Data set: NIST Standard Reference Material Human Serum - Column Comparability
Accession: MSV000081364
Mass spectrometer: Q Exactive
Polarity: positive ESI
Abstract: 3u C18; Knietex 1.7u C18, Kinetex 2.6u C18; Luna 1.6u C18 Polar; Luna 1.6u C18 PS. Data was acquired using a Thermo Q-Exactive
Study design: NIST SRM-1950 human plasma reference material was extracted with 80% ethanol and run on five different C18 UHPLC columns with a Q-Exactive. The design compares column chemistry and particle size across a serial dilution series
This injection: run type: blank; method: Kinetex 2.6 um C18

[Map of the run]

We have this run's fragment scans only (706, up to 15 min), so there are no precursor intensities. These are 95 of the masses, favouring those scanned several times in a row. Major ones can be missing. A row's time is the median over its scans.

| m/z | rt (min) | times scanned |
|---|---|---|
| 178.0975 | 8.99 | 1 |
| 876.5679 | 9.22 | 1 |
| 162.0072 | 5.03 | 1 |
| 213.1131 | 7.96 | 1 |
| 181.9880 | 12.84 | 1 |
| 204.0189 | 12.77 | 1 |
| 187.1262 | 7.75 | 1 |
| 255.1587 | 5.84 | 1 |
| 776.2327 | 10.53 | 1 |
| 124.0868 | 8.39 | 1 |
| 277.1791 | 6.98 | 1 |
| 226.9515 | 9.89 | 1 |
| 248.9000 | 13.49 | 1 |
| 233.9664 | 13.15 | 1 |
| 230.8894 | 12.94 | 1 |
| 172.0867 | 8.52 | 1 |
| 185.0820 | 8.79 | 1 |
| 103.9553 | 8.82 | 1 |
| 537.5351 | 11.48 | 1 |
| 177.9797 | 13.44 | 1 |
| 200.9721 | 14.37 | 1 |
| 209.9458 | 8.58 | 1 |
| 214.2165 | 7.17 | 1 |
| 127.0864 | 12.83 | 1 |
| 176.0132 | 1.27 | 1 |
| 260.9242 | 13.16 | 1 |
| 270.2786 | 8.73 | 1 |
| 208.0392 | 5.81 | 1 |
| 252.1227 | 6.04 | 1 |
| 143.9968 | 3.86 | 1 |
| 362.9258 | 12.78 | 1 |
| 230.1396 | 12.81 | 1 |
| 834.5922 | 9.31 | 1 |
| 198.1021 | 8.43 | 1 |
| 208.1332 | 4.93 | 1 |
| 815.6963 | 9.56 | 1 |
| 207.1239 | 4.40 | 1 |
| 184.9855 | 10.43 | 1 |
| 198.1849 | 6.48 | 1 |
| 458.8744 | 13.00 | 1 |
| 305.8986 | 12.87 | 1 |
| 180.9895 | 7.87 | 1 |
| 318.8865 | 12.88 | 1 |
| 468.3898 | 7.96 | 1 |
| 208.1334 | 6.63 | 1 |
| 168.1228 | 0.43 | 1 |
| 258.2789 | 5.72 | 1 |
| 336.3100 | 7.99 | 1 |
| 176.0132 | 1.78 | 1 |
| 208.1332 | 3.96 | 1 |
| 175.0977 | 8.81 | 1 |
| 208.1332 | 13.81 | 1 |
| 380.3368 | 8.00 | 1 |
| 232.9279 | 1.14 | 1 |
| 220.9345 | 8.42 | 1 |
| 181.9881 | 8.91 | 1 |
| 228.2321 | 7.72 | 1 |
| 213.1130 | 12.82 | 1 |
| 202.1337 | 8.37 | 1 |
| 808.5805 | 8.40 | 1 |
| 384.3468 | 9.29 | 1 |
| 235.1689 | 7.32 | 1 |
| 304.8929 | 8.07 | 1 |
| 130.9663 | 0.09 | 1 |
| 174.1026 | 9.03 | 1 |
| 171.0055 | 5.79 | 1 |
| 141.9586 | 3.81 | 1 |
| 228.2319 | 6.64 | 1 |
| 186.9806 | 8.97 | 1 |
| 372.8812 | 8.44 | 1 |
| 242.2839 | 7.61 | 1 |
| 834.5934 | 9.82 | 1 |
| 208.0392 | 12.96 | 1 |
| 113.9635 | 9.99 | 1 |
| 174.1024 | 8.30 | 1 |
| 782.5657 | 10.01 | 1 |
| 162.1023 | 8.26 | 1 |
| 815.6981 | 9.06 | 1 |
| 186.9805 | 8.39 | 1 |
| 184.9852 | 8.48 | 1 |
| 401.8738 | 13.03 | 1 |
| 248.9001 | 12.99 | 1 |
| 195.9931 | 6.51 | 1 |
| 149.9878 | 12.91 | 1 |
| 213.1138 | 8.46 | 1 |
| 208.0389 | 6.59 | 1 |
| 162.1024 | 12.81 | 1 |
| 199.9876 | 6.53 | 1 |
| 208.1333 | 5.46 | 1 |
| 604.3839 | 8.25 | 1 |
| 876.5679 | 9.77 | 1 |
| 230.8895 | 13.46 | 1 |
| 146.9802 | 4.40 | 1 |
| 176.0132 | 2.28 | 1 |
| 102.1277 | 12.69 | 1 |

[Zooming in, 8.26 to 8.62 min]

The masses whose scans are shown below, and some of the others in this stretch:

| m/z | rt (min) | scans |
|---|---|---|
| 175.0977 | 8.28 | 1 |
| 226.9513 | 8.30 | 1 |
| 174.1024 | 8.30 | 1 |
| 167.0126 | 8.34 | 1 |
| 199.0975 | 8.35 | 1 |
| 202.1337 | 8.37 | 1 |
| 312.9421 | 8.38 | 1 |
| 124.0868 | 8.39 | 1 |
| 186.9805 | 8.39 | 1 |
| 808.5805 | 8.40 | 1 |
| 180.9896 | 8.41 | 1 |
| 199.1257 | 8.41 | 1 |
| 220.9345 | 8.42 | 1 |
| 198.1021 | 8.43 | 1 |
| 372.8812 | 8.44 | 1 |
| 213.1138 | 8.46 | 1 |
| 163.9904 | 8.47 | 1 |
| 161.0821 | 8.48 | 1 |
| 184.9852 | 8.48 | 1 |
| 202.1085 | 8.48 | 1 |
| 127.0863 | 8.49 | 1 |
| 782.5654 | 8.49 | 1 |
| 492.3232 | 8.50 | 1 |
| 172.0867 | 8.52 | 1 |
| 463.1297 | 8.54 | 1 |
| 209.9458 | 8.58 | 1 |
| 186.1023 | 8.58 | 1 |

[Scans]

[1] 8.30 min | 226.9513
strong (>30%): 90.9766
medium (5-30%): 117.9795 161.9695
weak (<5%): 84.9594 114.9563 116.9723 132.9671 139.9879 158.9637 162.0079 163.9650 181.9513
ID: Likely salt cluster ion.

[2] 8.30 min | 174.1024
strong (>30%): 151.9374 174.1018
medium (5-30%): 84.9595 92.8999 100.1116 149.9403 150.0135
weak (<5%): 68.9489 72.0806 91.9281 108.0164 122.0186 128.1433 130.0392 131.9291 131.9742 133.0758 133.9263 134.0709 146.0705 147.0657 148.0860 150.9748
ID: Ion formula probably C10H12N3+. This spectrum alone may not be enough to confirm it.

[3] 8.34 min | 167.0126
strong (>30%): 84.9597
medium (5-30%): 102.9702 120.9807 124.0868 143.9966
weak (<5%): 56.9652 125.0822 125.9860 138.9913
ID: Likely inorganic or metal-containing ion.

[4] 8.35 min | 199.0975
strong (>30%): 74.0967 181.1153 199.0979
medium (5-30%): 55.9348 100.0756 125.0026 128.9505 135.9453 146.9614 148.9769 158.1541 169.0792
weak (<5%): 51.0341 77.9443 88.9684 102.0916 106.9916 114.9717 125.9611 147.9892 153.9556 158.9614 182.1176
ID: No confident formula. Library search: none.

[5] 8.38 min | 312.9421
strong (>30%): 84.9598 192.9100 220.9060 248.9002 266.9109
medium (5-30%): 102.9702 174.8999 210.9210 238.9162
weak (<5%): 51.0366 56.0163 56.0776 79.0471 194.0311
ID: Likely inorganic or metal-containing ion.

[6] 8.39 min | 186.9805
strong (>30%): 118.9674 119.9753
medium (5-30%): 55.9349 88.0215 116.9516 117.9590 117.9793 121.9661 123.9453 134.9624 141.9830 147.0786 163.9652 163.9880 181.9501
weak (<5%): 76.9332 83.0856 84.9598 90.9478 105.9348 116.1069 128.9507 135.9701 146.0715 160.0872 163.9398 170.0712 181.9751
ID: Likely inorganic or metal-containing ion.

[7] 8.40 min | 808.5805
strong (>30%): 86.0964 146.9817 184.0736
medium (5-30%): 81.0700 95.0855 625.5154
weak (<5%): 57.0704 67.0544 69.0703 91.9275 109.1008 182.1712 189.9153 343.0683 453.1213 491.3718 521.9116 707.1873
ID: Likely formula C44H84NO8P ([M+Na]+, ion C44H84NNaO8P+). Likely class: Glycerophospholipids.
Peaks: 146.9817 C2H5NaO4P+ | 95.0855 C7H11+ | 86.0964 C5H12N+ | 81.0700 C6H9+

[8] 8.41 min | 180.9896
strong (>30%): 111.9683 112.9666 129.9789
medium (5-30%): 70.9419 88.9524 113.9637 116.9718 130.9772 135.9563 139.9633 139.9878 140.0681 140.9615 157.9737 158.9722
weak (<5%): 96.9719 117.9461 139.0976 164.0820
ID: Likely inorganic or metal-containing ion.

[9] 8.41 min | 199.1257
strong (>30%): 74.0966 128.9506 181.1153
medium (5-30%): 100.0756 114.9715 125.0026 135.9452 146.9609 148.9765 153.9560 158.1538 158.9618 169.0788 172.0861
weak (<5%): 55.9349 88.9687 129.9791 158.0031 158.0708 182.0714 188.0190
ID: Neutral losses: H2O to 181.1153. No confident formula. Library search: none.

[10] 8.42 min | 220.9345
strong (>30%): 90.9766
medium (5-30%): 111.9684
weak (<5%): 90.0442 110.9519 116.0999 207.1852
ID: Likely inorganic or metal-containing ion.

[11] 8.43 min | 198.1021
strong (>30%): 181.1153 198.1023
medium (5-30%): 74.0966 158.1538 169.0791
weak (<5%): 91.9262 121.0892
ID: No confident formula. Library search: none.

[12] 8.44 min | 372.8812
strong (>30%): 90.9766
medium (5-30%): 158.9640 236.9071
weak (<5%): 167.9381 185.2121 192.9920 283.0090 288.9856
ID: Likely inorganic or metal-containing ion.

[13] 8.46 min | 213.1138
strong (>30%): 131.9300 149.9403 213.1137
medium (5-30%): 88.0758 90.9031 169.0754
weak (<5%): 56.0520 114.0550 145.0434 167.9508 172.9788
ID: Likely inorganic or metal-containing ion.

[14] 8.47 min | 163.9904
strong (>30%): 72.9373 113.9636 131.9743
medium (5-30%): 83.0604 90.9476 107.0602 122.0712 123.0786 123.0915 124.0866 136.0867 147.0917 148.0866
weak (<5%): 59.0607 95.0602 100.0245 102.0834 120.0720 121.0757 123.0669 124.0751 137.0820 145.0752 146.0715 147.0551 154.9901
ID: Likely inorganic or metal-containing ion.

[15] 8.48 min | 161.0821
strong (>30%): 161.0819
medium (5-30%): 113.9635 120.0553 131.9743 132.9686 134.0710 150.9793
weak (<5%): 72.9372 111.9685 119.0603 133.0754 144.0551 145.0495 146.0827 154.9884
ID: Ion formula C8H9N4+; adduct and structure open.

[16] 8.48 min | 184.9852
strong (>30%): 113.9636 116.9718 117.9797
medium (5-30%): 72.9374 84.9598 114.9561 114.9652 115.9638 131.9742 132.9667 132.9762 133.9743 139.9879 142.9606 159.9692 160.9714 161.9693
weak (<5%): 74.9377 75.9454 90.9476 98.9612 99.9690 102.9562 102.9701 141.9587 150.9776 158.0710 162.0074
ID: Likely inorganic or metal-containing ion.

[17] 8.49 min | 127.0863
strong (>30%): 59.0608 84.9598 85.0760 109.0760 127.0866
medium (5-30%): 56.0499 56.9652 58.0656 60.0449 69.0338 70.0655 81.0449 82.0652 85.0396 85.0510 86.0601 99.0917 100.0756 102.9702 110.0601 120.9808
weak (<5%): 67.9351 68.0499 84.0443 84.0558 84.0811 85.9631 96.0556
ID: Likely formula C6H10N2O ([M+H]+, ion C6H11N2O+).
Ranked candidates for C6H10N2O [M+H]+: 2,4-dimethyl-4,5-dihydro-1H-pyrimidin-6-one, CC1=NC(C)CC(=O)N1 0.28 | CC=CC(=O)NC(C)=N (in silico) 0.03 | not listed 0.69
Peaks: 127.0866 precursor | 110.0601 C6H8NO+ (NH3 lost) | 109.0760 C6H9N2+ (H2O lost) | 100.0756 C5H10NO+ (HCN lost) | 99.0917 C5H11N2+ (CO lost) | 86.0601 C4H8NO+ (C2H3N lost) | 85.0760 C4H9N2+ (C2H2O lost) | 85.0396 C3H5N2O+ (C3H6 lost) | 82.0652 C5H8N+ (CH3NO lost) | 81.0449 C4H5N2+ (C2H6O lost) | 70.0655 C4H8N+ (C2H3NO lost) | 69.0338 C4H5O+ (C2H6N2 lost) | 60.0449 C2H6NO+ (C4H5N lost) | 59.0608 C2H7N2+ (C4H4O lost) | 58.0656 C3H8N+ (C3H3NO lost) | 56.0499 C3H6N+ (C3H5NO lost)

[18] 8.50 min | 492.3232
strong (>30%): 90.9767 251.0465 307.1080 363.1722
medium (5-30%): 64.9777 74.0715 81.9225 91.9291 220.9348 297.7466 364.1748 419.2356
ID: Tentatively bis(2,4-ditert-butylphenyl) hydrogen phosphate, CC(C)(C)c1ccc(OP(=O)(O)Oc2ccc(C(C)(C)C)cc2C(C)(C)C)c(C(C)(C)C)c1 or a related isomer (C28H43O4P, [M+NH4]+). Likely class: Organic phosphoric acids and derivatives.
Ranked candidates for C28H43O4P [M+NH4]+: bis(2,4-ditert-butylphenyl) hydrogen phosphate, CC(C)(C)c1ccc(OP(=O)(O)Oc2ccc(C(C)(C)C)cc2C(C)(C)C)c(C(C)(C)C)c1 0.36 | bis(2,6-ditert-butylphenyl) hydrogen phosphate, CC(C)(C)c1cccc(C(C)(C)C)c1OP(=O)(O)Oc1c(C(C)(C)C)cccc1C(C)(C)C 0.04 | bis(3,5-ditert-butylphenyl) hydrogen phosphate, CC(C)(C)c1cc(OP(=O)(O)Oc2cc(C(C)(C)C)cc(C(C)(C)C)c2)cc(C(C)(C)C)c1 0.03 | not listed 0.57
Peaks: 419.2356 C24H36O4P+ (C4H11N lost) | 363.1722 C20H28O4P+ (C8H19N lost) | 307.1080 C16H20O4P+ (C12H27N lost) | 251.0465 C12H12O4P+

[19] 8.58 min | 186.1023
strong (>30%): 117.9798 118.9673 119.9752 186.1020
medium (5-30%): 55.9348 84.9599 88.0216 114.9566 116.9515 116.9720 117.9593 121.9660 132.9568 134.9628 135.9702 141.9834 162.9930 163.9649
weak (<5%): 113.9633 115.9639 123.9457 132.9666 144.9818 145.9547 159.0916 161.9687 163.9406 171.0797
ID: Likely inorganic or metal-containing ion.

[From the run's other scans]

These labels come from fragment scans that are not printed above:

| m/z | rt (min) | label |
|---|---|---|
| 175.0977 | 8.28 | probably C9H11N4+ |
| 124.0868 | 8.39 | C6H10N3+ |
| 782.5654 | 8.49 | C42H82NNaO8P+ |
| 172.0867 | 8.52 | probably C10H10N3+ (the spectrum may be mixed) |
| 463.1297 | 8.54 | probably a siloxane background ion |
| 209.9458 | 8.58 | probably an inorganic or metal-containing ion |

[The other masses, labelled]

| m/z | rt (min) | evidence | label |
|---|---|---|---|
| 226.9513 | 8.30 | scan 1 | probably a salt cluster ion |
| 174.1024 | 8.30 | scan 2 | tentatively C10H12N3+ |
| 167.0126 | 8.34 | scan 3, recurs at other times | probably an inorganic or metal-containing ion (perhaps background, or a peak's tail) |
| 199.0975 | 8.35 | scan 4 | no label |
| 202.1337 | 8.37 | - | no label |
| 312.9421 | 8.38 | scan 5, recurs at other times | probably an inorganic or metal-containing ion (perhaps background, or a peak's tail) |
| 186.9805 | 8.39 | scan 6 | probably an inorganic or metal-containing ion |
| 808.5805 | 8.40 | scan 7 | probably C44H84NO8P [M+Na]+ |
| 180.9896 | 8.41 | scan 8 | probably an inorganic or metal-containing ion |
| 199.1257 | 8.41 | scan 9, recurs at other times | no label (perhaps background, or a peak's tail) |
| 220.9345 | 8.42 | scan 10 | probably an inorganic or metal-containing ion |
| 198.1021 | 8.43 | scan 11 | no label |
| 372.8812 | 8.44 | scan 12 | probably an inorganic or metal-containing ion |
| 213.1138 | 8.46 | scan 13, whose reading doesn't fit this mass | no label |
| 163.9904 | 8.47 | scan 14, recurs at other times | probably an inorganic or metal-containing ion (perhaps background, or a peak's tail) |
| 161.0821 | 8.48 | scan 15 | probably C8H9N4+ |
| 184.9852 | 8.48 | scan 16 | probably an inorganic or metal-containing ion |
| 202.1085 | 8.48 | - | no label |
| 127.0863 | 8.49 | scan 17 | probably C6H10N2O [M+H]+ |
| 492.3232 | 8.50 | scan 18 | tentatively bis(2,4-ditert-butylphenyl) hydrogen phosphate or an isomer, C28H43O4P [M+NH4]+, usually a lab contaminant |
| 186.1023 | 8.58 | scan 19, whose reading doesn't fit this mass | no label |